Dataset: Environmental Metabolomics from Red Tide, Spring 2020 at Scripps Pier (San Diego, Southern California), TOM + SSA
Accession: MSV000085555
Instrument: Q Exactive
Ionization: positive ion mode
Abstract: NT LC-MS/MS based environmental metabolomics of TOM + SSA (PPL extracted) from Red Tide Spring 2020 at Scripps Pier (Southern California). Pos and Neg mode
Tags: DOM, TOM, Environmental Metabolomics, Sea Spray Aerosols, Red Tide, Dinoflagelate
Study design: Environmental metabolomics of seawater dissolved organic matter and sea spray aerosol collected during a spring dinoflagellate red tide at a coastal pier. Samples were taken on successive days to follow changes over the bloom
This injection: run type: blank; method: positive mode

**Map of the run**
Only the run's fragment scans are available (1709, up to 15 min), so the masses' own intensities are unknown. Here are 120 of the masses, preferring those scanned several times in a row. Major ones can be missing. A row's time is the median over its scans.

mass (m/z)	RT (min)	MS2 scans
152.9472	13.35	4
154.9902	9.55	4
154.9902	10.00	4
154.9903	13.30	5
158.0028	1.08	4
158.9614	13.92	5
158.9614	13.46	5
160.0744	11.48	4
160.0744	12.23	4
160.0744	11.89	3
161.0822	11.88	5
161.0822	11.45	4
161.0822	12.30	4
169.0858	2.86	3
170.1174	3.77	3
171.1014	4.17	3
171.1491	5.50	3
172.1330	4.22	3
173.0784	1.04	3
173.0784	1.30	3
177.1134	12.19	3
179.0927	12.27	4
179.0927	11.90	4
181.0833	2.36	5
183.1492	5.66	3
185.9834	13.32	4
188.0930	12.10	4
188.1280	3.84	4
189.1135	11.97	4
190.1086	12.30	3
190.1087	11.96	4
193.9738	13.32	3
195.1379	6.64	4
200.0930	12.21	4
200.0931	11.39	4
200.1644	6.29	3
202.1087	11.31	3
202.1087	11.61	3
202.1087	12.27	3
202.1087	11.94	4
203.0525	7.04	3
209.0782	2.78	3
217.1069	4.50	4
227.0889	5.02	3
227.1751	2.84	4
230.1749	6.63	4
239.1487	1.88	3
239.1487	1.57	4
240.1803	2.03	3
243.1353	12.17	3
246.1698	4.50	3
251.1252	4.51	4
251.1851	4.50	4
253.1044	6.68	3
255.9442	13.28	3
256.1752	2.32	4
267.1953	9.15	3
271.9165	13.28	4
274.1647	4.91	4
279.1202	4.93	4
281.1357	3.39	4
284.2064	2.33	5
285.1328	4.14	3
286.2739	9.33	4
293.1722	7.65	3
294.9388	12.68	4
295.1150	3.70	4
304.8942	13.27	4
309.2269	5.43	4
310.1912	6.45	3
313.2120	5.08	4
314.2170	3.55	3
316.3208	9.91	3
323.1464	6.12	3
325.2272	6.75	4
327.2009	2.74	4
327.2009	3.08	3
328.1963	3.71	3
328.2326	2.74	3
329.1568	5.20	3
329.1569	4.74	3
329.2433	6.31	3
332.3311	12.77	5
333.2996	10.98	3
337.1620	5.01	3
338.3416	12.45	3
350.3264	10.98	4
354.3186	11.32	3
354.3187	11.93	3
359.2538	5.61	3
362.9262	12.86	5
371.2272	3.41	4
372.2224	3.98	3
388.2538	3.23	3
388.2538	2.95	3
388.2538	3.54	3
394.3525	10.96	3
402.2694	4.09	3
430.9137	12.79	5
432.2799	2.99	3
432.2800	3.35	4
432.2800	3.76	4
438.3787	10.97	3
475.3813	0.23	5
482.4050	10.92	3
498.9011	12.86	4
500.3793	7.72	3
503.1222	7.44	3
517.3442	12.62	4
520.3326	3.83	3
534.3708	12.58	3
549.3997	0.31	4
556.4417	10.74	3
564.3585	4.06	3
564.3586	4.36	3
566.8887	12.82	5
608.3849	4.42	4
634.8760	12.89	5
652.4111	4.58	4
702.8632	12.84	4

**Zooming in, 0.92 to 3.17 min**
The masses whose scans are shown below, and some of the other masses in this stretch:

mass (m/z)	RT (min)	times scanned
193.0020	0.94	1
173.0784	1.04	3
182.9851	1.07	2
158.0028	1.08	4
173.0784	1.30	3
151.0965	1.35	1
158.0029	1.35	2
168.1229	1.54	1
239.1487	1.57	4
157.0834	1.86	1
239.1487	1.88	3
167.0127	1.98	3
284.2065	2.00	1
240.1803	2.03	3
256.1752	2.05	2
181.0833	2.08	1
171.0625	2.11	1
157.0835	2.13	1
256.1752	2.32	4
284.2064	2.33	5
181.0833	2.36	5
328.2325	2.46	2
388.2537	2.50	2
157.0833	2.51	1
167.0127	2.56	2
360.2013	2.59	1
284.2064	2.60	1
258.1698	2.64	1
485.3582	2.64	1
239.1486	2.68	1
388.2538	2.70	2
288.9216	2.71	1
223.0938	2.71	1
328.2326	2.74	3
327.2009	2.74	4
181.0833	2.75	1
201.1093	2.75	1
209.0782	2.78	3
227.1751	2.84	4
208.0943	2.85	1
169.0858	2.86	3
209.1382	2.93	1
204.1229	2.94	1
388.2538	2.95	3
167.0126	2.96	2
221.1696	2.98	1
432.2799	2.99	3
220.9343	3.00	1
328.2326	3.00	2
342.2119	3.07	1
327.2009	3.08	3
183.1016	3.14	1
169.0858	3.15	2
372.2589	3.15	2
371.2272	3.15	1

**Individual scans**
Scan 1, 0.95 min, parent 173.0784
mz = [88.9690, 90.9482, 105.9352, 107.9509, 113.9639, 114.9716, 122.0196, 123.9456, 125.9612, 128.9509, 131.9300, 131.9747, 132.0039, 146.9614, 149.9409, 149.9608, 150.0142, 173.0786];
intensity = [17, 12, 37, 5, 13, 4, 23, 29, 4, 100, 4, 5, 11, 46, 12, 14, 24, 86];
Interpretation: Ion formula probably C6H14NaO4+. This scan alone may not settle the call. Much of the strong signal is not assigned to this ion.

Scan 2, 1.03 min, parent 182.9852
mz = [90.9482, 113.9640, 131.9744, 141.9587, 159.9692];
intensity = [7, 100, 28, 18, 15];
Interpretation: Likely inorganic or metal-containing ion. Estimated probability 0.80.

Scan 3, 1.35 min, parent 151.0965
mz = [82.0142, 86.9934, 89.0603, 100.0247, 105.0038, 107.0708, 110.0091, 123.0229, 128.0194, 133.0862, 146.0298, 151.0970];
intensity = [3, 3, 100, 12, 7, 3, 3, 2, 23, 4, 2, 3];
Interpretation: Likely Triethylene glycol, OCCOCCOCCO (C6H14O4, [M+H]+). Estimated probability 0.80. Likely class: Organooxygen compounds.
Peak formulas, by exact mass: 151.0970 = C6H15O4+ precursor; 89.0603 = C4H9O2+ (*CCOCCO)
Possible structures for C6H14O4 [M+H]+ (probability): Triethylene glycol, OCCOCCOCCO (0.80); none of these (0.20)

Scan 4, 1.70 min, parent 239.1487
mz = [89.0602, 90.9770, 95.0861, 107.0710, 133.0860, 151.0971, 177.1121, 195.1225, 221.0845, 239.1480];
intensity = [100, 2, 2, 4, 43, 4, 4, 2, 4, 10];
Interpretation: Likely pentaethylene glycol, OCCOCCOCCOCCOCCO (C10H22O6, [M+H]+). Estimated probability 0.89.
Peak formulas, by exact mass: 239.1480 = C10H23O6+ precursor; 177.1121 = C8H17O4+ (*CCOCCOCCOCCO); 133.0860 = C6H13O3+ (*CCOCCOCCO); 89.0602 = C4H9O2+ (*CCOCCO)
Possible structures for C10H22O6 [M+H]+ (probability): pentaethylene glycol, OCCOCCOCCOCCOCCO (0.89); none of these (0.11)

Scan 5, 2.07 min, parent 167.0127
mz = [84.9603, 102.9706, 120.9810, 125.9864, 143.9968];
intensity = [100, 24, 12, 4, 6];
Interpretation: Likely inorganic or metal-containing ion. Estimated probability 0.80.

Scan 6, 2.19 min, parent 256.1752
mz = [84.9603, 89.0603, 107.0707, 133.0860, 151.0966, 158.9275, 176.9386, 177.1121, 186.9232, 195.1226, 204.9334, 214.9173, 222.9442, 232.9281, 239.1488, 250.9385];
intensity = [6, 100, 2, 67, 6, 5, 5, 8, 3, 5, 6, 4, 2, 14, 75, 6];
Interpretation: Likely pentaethylene glycol, OCCOCCOCCOCCOCCO (C10H22O6, [M+NH4]+). Estimated probability 0.90.
Peak formulas, by exact mass: 239.1488 = C10H23O6+ (NH3 lost); 195.1226 = C8H19O5+ (*OCCOCCOCCOCCO); 177.1121 = C8H17O4+ (*CCOCCOCCOCCO); 151.0966 = C6H15O4+ (*OCCOCCOCCO); 133.0860 = C6H13O3+ (*CCOCCOCCO); 89.0603 = C4H9O2+ (*CCOCCO)
Possible structures for C10H22O6 [M+NH4]+ (probability): pentaethylene glycol, OCCOCCOCCOCCOCCO (0.90); none of these (0.10)

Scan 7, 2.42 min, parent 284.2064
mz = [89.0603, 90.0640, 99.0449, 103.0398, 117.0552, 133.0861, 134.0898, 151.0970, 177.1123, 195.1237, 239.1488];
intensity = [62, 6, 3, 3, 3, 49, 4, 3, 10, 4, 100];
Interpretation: [M+NH4]+ of C12H26O6; best candidate, uncertain: 3,6,9,12,15-Pentaoxaheptadecan-1-ol, CCOCCOCCOCCOCCOCCO. Estimated probability 0.55.
Peak formulas, by exact mass: 239.1488 = C10H23O6+ (C2H7N lost); 195.1237 = C8H19O5+ (C4H11NO lost); 133.0861 = C6H13O3+; 89.0603 = C4H9O2+
Possible structures for C12H26O6 [M+NH4]+ (probability): 3,6,9,12,15-Pentaoxaheptadecan-1-ol, CCOCCOCCOCCOCCOCCO (0.55); none of these (0.45)

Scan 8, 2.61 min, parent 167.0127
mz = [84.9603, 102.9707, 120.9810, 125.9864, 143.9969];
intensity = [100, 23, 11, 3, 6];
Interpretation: Likely inorganic or metal-containing ion. Estimated probability 0.80.

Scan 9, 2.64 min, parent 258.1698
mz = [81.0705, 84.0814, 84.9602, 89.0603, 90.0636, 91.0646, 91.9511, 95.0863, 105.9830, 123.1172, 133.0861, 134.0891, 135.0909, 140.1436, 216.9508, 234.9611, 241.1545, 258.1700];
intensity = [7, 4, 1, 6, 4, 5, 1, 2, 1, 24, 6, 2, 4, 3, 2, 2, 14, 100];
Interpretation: Ion formula probably C13H24NO4+. Estimated probability 0.81.
Peak formulas, by exact mass: 258.1700 = C13H24NO4+ precursor; 140.1436 = C9H18N+; 133.0861 = C6H13O3+; 123.1172 = C9H15+; 95.0863 = C7H11+; 89.0603 = C4H9O2+; 84.0814 = C5H10N+; 81.0705 = C6H9+

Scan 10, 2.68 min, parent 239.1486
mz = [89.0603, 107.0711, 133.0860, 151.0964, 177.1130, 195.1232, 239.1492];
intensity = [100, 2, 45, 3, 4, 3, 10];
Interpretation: Likely pentaethylene glycol, OCCOCCOCCOCCOCCO (C10H22O6, [M+H]+). Estimated probability 0.89. Likely class: Organooxygen compounds.
Peak formulas, by exact mass: 239.1492 = C10H23O6+ precursor; 177.1130 = C8H17O4+ (*CCOCCOCCOCCO); 133.0860 = C6H13O3+ (*CCOCCOCCO); 89.0603 = C4H9O2+ (*CCOCCO)
Possible structures for C10H22O6 [M+H]+ (probability): pentaethylene glycol, OCCOCCOCCOCCOCCO (0.89); none of these (0.11)

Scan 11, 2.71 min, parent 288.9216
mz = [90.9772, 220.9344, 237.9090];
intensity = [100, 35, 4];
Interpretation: Likely inorganic or metal-containing ion. Estimated probability 0.80.

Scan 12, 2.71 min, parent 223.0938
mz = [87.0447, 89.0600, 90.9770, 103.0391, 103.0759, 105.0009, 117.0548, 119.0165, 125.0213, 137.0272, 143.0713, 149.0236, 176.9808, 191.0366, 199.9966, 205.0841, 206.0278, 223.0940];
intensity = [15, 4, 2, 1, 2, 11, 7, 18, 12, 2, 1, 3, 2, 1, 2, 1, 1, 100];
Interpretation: Likely formula C10H16O4 ([M+Na]+, ion C10H16NaO4+). This scan alone may not settle the call. Estimated probability 0.87.
Peak formulas, by exact mass: 223.0940 = C10H16NaO4+ precursor; 205.0841 = C10H14NaO3+ (H2O lost); 143.0713 = C7H11O3+ (C3H5NaO lost); 125.0213 = C4H6NaO3+ (C6H10O lost); 117.0548 = C5H9O3+; 103.0759 = C5H11O2+; 103.0391 = C4H7O3+; 89.0600 = C4H9O2+; 87.0447 = C4H7O2+

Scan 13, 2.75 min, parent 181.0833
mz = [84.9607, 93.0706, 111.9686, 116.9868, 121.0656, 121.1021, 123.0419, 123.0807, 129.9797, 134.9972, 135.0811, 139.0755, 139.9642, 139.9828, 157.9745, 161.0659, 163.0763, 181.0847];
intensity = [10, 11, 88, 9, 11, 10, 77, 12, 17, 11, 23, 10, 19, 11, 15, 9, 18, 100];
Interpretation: Ion formula probably C8H14NaO3+.

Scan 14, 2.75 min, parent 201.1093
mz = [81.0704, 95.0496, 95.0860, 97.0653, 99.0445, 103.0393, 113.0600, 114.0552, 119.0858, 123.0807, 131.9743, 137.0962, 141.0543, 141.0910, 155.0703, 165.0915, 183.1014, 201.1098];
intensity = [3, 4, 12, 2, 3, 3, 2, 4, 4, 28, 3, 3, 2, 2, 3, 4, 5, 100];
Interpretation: Ion formula probably C8H18NaO4+. Another ion of the same compound would help confirm this. Estimated probability 0.71.
Peak formulas, by exact mass: 201.1098 = C8H18NaO4+ precursor; 141.0910 = C8H13O2+; 123.0807 = C8H11O+; 113.0600 = C6H9O2+; 103.0393 = C4H7O3+; 99.0445 = C5H7O2+; 97.0653 = C6H9O+; 95.0860 = C7H11+; 95.0496 = C6H7O+; 81.0704 = C6H9+

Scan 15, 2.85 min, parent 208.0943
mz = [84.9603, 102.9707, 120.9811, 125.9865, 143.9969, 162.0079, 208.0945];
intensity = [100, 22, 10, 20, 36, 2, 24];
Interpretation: Composition C9H15NNaO3+; not identified further. Another ion of the same compound would help confirm this. Much of the strong signal is not assigned to this ion.

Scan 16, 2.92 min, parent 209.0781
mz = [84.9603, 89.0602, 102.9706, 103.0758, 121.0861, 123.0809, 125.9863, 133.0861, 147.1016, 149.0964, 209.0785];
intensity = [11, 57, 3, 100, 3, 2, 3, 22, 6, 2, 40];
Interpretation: Ion formula probably C9H14NaO4+. Estimated probability 0.53.
Peak formulas, by exact mass: 209.0785 = C9H14NaO4+ precursor; 133.0861 = C6H13O3+ (C3HNaO lost); 103.0758 = C5H11O2+; 89.0602 = C4H9O2+

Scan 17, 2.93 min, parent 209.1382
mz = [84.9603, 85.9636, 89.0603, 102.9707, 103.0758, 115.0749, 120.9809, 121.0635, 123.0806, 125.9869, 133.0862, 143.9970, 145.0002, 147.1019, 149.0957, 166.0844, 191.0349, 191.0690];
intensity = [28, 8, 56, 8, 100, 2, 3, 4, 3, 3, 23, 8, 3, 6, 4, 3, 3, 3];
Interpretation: Tentatively COCCOCCOCCOCCO or a related isomer (C9H20O5, [M+H]+). This scan alone may not settle the call. Estimated probability 0.52.
Peak formulas, by exact mass: 147.1019 = C7H15O3+ (C2H6O2 lost); 133.0862 = C6H13O3+ (C3H8O2 lost); 103.0758 = C5H11O2+; 89.0603 = C4H9O2+
Possible structures for C9H20O5 [M+H]+ (probability): COCCOCCOCCOCCO (0.38); none of these (0.62)

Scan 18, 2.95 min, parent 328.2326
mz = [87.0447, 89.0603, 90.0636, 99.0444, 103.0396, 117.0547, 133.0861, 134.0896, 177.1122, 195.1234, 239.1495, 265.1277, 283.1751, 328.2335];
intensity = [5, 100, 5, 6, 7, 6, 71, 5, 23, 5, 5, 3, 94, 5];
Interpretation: [M+NH4]+ of C14H30O7; best candidate, uncertain: CCOCCOCCOCCOCCOCCOCCO. Estimated probability 0.62.
Peak formulas, by exact mass: 328.2335 = C14H34NO7+ precursor; 239.1495 = C10H23O6+ (C4H11NO lost); 195.1234 = C8H19O5+; 177.1122 = C8H17O4+; 133.0861 = C6H13O3+; 117.0547 = C5H9O3+; 103.0396 = C4H7O3+; 99.0444 = C5H7O2+; 89.0603 = C4H9O2+; 87.0447 = C4H7O2+
Possible structures for C14H30O7 [M+NH4]+ (probability): CCOCCOCCOCCOCCOCCOCCO (0.62); none of these (0.38)

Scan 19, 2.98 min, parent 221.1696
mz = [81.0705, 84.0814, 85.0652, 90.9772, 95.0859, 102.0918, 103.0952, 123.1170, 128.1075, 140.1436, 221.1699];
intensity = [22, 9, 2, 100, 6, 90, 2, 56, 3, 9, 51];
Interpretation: Fragments with one fitting formula: 102.0918 C5H12NO+. No formula scored well. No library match.

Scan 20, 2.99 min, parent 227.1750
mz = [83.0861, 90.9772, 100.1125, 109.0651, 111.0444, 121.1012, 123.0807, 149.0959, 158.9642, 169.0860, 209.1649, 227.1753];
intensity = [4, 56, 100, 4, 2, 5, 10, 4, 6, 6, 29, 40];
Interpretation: [M+H]+ of C12H22N2O2; best candidate, uncertain: 1,8-diazacyclotetradecane-2,7-dione, O=C1CCCCC(=O)NCCCCCCN1. Estimated probability 0.63.
Peak formulas, by exact mass: 227.1753 = C12H23N2O2+ precursor; 209.1649 = C12H21N2O+ (H2O lost); 149.0959 = C10H13O+; 123.0807 = C8H11O+; 121.1012 = C9H13+; 109.0651 = C7H9O+; 100.1125 = C6H14N+
Possible structures for C12H22N2O2 [M+H]+ (probability): 1,8-diazacyclotetradecane-2,7-dione, O=C1CCCCC(=O)NCCCCCCN1 (0.63); none of these (0.37)

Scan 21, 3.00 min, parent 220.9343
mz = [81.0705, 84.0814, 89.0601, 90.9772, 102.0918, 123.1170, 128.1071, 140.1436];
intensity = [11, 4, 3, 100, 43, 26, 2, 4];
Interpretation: No formula scored well. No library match.

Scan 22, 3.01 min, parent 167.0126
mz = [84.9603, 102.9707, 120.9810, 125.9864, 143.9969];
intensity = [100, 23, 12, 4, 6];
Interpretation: Likely inorganic or metal-containing ion. Estimated probability 0.80.

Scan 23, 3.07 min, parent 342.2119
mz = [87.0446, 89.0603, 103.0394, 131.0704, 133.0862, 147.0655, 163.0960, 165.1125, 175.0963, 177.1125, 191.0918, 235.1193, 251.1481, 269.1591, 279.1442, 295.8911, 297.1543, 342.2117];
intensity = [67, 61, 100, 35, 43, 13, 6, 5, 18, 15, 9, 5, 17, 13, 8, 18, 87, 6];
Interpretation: Tentatively CCOC(=O)COCCOCCOCCOCCOCCO or a related isomer (C14H28O8, [M+NH4]+). Estimated probability 0.51.
Peak formulas, by exact mass: 342.2117 = C14H32NO8+ precursor; 279.1442 = C12H23O7+; 177.1125 = C8H17O4+; 175.0963 = C8H15O4+; 165.1125 = C7H17O4+; 147.0655 = C6H11O4+; 133.0862 = C6H13O3+; 131.0704 = C6H11O3+; 103.0394 = C4H7O3+; 89.0603 = C4H9O2+; 87.0446 = C4H7O2+
Possible structures for C14H28O8 [M+NH4]+ (probability): CCOC(=O)COCCOCCOCCOCCOCCO (0.42); none of these (0.58)

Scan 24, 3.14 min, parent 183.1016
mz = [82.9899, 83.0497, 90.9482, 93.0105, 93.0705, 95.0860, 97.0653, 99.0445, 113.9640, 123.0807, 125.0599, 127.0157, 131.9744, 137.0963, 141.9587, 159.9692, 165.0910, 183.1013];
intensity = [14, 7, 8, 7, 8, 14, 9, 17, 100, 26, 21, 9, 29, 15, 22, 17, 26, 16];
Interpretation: Likely formula C10H14O3 ([M+H]+, ion C10H15O3+). Much of the strong signal is not assigned to this ion.

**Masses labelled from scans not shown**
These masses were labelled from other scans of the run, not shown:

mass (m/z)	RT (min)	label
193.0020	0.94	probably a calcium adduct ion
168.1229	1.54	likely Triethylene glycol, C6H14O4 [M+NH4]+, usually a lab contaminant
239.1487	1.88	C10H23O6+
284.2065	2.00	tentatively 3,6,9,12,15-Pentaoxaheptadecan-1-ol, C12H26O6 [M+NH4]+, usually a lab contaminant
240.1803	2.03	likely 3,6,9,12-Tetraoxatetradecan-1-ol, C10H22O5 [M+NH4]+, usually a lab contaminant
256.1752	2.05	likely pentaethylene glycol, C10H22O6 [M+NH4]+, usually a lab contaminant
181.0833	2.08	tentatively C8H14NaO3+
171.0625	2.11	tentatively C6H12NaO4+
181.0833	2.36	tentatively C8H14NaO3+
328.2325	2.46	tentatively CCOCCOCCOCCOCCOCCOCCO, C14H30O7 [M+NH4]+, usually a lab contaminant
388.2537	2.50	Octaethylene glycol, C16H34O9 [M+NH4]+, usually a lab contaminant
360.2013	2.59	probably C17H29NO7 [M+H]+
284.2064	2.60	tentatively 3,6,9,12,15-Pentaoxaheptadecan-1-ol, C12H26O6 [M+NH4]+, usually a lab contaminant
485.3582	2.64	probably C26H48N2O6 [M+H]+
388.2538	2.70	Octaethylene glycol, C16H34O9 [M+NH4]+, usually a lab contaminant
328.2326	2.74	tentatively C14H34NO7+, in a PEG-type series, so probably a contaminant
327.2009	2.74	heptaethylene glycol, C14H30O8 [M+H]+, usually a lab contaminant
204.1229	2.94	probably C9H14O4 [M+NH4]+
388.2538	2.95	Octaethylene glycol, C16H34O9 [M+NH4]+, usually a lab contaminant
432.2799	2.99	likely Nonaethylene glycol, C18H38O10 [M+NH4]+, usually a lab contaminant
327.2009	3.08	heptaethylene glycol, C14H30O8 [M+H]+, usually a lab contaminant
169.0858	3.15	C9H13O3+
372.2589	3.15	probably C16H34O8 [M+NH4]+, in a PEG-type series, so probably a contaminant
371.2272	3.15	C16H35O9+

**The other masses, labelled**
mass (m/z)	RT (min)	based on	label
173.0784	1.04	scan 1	tentatively C6H14NaO4+ (the spectrum may be mixed)
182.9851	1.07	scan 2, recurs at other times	probably an inorganic or metal-containing ion (perhaps background, or a peak's tail)
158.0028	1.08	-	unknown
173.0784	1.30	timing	probably [M+Na]+ of the molecule that gives 151.0965 (likely Triethylene glycol), usually a lab contaminant
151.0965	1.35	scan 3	likely Triethylene glycol, C6H14O4 [M+H]+, usually a lab contaminant
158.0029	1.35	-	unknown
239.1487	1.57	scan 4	likely pentaethylene glycol, C10H22O6 [M+H]+, usually a lab contaminant
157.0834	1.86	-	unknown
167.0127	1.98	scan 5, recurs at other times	probably an inorganic or metal-containing ion (perhaps background, or a peak's tail)
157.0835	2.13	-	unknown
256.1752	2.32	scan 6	likely pentaethylene glycol, C10H22O6 [M+NH4]+, usually a lab contaminant
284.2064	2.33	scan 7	tentatively 3,6,9,12,15-Pentaoxaheptadecan-1-ol, C12H26O6 [M+NH4]+, usually a lab contaminant
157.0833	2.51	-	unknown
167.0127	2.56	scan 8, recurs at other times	probably an inorganic or metal-containing ion (perhaps background, or a peak's tail)
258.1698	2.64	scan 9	tentatively C13H24NO4+
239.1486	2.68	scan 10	likely pentaethylene glycol, C10H22O6 [M+H]+, usually a lab contaminant
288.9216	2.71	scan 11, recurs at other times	probably an inorganic or metal-containing ion (perhaps background, or a peak's tail)
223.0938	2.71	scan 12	probably C10H16O4 [M+Na]+
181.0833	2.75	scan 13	tentatively C8H14NaO3+
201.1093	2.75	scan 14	tentatively C8H18NaO4+
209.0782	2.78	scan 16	tentatively C9H14NaO4+
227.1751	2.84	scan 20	tentatively 1,8-diazacyclotetradecane-2,7-dione, C12H22N2O2 [M+H]+, usually a lab contaminant
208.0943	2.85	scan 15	probably C9H15NNaO3+ (the spectrum may be mixed)
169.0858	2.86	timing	probably [M+H-H2O]+ of the molecule that gives 204.1229 (C9H14O4)
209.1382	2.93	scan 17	tentatively COCCOCCOCCOCCO or an isomer, C9H20O5 [M+H]+, usually a lab contaminant
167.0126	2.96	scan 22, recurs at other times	probably an inorganic or metal-containing ion (perhaps background, or a peak's tail)
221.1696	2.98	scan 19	unknown
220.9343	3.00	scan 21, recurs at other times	unknown (perhaps background, or a peak's tail)
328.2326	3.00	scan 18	tentatively CCOCCOCCOCCOCCOCCOCCO, C14H30O7 [M+NH4]+, usually a lab contaminant
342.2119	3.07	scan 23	tentatively CCOC(=O)COCCOCCOCCOCCOCCO or an isomer, C14H28O8 [M+NH4]+, usually a lab contaminant
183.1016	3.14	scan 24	probably C10H14O3 [M+H]+ (the spectrum may be mixed)

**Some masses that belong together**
- At 1.35 min, 2 masses probably come from one molecule, likely Triethylene glycol (C6H14O4), usually a lab contaminant: 151.0965 [M+H]+ and 173.0784 [M+Na]+.
- At 2.94 min, 2 masses probably come from one molecule, C9H14O4: 204.1229 [M+NH4]+ and 169.0858 [M+H-H2O]+.